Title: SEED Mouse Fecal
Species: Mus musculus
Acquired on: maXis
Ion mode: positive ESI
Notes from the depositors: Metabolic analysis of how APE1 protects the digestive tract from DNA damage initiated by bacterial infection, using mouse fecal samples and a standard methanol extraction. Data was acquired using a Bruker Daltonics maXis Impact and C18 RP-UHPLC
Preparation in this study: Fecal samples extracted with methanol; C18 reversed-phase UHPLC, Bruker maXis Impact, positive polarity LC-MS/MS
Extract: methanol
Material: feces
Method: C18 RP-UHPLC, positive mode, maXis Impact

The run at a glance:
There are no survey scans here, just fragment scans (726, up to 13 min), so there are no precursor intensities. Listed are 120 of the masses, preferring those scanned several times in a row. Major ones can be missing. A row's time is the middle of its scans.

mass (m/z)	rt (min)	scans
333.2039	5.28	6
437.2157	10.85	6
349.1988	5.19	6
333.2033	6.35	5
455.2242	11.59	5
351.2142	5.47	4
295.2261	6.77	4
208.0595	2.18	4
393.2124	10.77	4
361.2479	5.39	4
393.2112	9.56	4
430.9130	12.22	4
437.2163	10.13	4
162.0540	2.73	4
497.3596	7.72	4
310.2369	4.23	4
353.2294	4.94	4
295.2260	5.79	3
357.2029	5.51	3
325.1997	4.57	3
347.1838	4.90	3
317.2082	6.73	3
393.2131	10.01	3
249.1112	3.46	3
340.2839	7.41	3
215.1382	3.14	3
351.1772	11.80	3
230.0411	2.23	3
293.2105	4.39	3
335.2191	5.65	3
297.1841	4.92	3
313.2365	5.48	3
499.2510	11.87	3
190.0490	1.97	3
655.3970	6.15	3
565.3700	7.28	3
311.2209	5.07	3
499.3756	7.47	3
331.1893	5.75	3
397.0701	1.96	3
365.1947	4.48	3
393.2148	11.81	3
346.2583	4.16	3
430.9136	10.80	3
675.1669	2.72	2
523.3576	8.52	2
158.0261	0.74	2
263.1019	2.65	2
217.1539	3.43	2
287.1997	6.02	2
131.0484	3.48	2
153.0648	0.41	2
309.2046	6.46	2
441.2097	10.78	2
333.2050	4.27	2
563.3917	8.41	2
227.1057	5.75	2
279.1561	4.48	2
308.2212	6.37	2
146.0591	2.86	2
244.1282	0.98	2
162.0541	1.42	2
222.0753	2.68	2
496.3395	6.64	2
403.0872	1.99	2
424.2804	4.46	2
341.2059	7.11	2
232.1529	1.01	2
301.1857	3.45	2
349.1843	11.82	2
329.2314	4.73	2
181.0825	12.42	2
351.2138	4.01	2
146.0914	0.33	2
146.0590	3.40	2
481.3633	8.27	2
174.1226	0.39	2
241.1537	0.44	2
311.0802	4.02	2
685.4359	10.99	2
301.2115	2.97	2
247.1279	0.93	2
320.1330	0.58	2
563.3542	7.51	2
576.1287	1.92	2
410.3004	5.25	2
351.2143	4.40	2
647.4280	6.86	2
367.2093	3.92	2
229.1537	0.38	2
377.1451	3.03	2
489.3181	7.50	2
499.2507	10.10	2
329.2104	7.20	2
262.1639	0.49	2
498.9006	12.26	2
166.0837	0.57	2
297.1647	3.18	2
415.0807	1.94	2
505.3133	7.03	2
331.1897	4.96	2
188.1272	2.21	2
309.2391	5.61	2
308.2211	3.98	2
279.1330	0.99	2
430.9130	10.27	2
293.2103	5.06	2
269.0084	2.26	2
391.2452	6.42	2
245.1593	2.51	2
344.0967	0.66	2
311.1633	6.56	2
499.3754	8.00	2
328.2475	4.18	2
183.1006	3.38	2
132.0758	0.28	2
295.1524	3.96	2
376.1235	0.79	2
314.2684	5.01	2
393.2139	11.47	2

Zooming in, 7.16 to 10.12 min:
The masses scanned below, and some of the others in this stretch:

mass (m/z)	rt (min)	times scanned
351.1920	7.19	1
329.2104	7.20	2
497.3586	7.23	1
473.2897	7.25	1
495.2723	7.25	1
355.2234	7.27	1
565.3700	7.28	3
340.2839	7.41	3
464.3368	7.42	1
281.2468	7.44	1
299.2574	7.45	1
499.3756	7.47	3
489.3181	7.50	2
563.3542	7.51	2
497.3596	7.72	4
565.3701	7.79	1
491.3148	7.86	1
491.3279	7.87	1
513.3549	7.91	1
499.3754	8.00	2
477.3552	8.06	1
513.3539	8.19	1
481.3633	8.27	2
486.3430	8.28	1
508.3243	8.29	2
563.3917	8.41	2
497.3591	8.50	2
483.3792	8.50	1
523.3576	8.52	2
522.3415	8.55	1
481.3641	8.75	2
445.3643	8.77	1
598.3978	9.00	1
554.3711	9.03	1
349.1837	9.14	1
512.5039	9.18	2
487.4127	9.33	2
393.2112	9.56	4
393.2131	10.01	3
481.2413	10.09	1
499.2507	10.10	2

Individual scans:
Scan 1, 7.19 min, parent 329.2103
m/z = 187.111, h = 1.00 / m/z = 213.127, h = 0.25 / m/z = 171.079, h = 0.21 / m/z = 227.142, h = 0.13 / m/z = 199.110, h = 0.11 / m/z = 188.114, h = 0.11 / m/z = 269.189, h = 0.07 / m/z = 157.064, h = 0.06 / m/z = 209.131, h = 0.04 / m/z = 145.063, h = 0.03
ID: Fragments: 227.142 C16H19O+, 213.127 C15H17O+, 187.111 C13H15O+, 171.079 C12H11O+. [M+H]+ of C21H28O3; best candidate, uncertain: methyl 7-oxodehydroabietate, COC(=O)C1(C)CCCC2(C)c3ccc(C(C)C)cc3C(=O)CC12.
Chance of each structure for C21H28O3 [M+H]+:
  0.54 methyl 7-oxodehydroabietate, COC(=O)C1(C)CCCC2(C)c3ccc(C(C)C)cc3C(=O)CC12
  0.04 Cc1c(C(C)C)ccc2c1C(=O)CC1C(C)(C(=O)O)CCCC21C
  0.42 something else

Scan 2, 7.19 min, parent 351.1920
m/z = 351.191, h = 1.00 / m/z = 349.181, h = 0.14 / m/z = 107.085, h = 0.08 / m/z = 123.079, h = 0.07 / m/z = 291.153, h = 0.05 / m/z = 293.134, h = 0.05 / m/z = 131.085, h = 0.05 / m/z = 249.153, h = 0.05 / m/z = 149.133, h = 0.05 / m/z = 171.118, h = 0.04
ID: Appears at about the same time as scan 1, and the two masses fit one molecule, C21H28O3, as [M+H]+ there and [M+Na]+ here. That would make the ion C21H28NaO3+.

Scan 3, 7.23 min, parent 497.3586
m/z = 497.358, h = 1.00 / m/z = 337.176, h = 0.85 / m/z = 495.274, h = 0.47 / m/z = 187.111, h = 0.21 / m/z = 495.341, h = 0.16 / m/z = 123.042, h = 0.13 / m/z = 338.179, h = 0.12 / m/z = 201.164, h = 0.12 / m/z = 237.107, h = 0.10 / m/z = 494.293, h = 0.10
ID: Unassigned.

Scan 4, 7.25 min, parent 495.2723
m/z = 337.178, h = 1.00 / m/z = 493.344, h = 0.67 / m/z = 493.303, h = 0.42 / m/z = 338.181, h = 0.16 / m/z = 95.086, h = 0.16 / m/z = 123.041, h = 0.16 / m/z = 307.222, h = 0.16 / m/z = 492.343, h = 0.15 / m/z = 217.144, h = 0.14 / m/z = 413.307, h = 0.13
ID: Fragments with one fitting formula: 95.086 C7H11+.

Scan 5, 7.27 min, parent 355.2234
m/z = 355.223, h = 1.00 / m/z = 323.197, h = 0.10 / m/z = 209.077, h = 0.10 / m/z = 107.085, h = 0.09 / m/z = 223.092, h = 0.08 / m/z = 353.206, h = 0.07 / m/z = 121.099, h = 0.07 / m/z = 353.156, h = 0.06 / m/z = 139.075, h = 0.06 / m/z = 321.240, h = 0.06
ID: Mass differences fit CH4O to 323.197. Fragment formulas: 323.197 C20H28NaO2+, 139.075 C8H11O2+, 107.085 C8H11+. Ion formula probably C21H32NaO3+.

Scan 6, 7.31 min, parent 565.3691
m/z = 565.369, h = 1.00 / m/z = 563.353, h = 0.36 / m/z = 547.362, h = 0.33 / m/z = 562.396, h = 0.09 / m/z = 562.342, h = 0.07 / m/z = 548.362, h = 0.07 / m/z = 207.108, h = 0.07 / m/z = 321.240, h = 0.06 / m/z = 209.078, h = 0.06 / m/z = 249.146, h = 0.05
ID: Fragments: 249.146 C13H22NaO3+, 209.078 C9H14NaO4+. Ion formula probably C30H54NaO8+.

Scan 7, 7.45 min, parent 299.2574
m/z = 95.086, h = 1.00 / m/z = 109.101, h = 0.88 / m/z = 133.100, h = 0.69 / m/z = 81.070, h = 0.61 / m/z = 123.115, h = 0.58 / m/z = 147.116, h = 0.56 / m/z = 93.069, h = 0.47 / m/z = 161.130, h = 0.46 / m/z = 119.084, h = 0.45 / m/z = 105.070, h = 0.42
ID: Assigned product ions: 123.115 C9H15+, 109.101 C8H13+, 95.086 C7H11+, 81.070 C6H9+. A weak lead: FA 18:1;O, C18H34O3, [M+H]+.

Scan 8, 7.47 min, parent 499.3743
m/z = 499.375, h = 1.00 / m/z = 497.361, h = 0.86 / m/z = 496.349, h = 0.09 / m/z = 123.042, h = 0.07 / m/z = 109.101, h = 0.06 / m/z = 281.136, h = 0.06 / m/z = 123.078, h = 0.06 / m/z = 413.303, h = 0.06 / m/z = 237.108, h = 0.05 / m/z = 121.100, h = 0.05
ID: Fragments with one fitting formula: 121.100 C9H13+, 109.101 C8H13+.

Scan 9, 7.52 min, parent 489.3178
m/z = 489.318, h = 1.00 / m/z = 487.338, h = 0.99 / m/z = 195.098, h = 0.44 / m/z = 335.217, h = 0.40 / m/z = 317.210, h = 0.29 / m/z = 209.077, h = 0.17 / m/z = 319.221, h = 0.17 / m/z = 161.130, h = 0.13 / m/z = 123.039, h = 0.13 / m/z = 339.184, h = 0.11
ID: Assigned ions: 335.217 C18H32NaO4+, 317.210 C20H29O3+, 209.077 C9H14NaO4+, 195.098 C9H16NaO3+. Ion formula probably C27H46NaO6+.

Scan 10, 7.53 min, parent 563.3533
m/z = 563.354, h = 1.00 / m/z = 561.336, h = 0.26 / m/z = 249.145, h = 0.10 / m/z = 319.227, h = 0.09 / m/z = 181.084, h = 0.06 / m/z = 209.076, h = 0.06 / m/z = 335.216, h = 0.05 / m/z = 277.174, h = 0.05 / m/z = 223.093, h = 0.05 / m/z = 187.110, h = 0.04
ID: Fragment formulas: 319.227 C20H31O3+, 249.145 C13H22NaO3+. Ion formula probably C30H52NaO8+.

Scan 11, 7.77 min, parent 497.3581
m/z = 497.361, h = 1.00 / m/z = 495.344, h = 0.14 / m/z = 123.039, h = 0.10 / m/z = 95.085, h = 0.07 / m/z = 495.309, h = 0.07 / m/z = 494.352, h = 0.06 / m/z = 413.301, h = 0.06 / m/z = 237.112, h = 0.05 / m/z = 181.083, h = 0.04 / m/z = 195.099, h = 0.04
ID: Peaks explained: 237.112 C13H17O4+, 95.085 C7H11+. Ion formula probably C30H50NaO4+.

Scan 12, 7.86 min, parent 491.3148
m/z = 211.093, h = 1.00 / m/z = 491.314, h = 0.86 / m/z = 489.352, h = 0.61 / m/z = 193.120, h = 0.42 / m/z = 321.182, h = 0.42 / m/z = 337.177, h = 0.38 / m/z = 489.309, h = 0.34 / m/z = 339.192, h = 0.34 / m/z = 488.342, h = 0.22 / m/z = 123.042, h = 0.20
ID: Not annotated.

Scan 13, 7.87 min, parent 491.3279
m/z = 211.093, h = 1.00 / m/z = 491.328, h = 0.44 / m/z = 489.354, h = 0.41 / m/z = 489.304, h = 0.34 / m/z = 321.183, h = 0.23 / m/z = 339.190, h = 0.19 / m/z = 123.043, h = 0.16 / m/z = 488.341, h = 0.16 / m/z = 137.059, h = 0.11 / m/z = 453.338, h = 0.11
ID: Unknown.

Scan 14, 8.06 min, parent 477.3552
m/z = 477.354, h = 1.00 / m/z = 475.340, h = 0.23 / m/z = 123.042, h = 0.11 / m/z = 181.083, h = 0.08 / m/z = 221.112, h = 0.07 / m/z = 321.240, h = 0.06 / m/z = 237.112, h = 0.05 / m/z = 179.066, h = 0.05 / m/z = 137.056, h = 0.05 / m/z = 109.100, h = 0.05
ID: Fragments: 321.240 C20H33O3+, 237.112 C13H17O4+, 109.100 C8H13+. Ion formula probably C29H49O5+.

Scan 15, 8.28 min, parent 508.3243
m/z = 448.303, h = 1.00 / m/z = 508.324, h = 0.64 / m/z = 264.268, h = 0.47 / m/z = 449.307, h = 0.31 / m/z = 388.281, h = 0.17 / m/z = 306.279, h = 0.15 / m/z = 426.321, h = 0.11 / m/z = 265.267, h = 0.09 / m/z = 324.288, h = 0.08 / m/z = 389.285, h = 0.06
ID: Mass differences fit C2H4O2 to 448.303. Assigned product ions: 426.321 C24H44NO5+, 324.288 C20H38NO2+, 306.279 C20H36NO+, 264.268 C18H34N+. [M+Na]+ of C26H47NO7; a weak lead is [(2S,3S,4R)-2-acetamido-3,4-diacetyloxyoctadecyl] acetate, CCCCCCCCCCCCCCC(OC(C)=O)C(OC(C)=O)C(COC(C)=O)NC(C)=O or something close to it. Class: Carboxylic acids and derivatives.
Chance of each structure for C26H47NO7 [M+Na]+:
  0.33 [(2S,3S,4R)-2-acetamido-3,4-diacetyloxyoctadecyl] acetate, CCCCCCCCCCCCCCC(OC(C)=O)C(OC(C)=O)C(COC(C)=O)NC(C)=O
  0.07 CC(=O)NC(COC(C)=O)C(OC(C)=O)C(CCCCCCCCCCCC(C)C)OC(C)=O (in silico)
  0.05 [(2R,3R,6S)-2-acetamido-3,6-diacetyloxyoctadecyl] acetate, CCCCCCCCCCCCC(CCC(OC(C)=O)C(COC(C)=O)NC(C)=O)OC(C)=O
  0.55 something else

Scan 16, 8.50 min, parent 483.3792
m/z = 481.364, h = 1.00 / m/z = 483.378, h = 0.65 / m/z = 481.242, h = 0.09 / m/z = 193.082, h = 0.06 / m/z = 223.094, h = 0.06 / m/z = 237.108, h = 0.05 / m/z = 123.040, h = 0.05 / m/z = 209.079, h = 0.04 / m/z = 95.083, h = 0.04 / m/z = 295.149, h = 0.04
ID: Fragments: 193.082 C9H14NaO3+, 123.040 C5H8NaO2+. Ion formula probably C30H52NaO3+.

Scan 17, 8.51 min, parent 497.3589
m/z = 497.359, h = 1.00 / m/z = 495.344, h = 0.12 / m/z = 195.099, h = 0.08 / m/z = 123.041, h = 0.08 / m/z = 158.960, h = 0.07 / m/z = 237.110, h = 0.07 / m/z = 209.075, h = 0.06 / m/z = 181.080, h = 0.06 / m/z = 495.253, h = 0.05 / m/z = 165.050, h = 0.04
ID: Fragments: 195.099 C9H16NaO3+, 123.041 C5H8NaO2+. Ion formula probably C30H50NaO4+.

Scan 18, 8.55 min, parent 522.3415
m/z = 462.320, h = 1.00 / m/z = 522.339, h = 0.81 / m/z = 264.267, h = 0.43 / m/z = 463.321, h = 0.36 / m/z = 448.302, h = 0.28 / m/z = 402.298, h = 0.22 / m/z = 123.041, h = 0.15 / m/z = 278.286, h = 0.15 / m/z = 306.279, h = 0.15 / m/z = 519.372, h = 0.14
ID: Mass differences fit C2H4O2 to 462.320.

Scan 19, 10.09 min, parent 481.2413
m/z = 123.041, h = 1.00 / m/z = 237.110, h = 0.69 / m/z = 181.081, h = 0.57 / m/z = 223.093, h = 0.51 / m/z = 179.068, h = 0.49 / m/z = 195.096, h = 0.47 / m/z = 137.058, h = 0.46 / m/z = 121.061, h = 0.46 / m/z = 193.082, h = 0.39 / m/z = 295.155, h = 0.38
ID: Ion formula probably C23H38NaO9+. Another ion of the same compound would help confirm this.

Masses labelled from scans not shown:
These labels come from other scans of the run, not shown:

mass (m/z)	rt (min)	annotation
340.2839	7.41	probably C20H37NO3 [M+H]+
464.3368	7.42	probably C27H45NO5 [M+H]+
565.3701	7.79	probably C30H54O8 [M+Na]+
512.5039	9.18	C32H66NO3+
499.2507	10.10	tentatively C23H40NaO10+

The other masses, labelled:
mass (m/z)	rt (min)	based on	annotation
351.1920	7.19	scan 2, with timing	probably [M+Na]+ of the molecule that gives 329.2104 (tentatively methyl 7-oxodehydroabietate)
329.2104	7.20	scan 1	tentatively methyl 7-oxodehydroabietate, C21H28O3 [M+H]+
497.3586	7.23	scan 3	unlabelled
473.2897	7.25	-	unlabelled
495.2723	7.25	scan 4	unlabelled
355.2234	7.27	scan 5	tentatively C21H32NaO3+
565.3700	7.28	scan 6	tentatively C30H54NaO8+
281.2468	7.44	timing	probably [M+H-H2O]+ of the molecule that gives 299.2574 (tentatively FA 18:1;O)
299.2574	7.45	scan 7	tentatively FA 18:1;O, C18H34O3 [M+H]+
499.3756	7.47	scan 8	unlabelled
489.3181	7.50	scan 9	tentatively C27H46NaO6+
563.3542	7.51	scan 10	tentatively C30H52NaO8+
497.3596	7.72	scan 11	tentatively C30H50NaO4+
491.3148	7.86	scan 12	unlabelled
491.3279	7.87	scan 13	unlabelled
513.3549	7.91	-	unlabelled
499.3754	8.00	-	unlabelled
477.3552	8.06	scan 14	tentatively C29H49O5+
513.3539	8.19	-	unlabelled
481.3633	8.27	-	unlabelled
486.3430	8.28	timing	probably [M+H]+ of the molecule that gives 508.3243 (C26H47NO7)
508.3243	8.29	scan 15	tentatively [(2S,3S,4R)-2-acetamido-3,4-diacetyloxyoctadecyl] acetate or an isomer, C26H47NO7 [M+Na]+
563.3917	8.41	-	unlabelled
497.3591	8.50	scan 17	tentatively C30H50NaO4+
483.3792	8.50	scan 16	tentatively C30H52NaO3+
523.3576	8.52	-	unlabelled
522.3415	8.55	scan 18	unlabelled
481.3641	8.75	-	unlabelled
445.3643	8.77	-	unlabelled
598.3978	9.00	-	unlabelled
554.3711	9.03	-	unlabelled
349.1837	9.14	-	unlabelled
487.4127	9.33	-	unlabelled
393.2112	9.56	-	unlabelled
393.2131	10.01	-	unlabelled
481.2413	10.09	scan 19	tentatively C23H38NaO9+

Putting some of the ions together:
- At 7.20 min, 2 masses probably come from one molecule, tentatively methyl 7-oxodehydroabietate (C21H28O3): 329.2104 [M+H]+ and 351.1920 [M+Na]+.
- At 7.45 min, 2 masses probably come from one molecule, tentatively FA 18:1;O (C18H34O3): 299.2574 [M+H]+ and 281.2468 [M+H-H2O]+.
- At 8.29 min, 2 masses probably come from one molecule, tentatively [(2S,3S,4R)-2-acetamido-3,4-diacetyloxyoctadecyl] acetate or an isomer (C26H47NO7): 508.3243 [M+Na]+ and 486.3430 [M+H]+.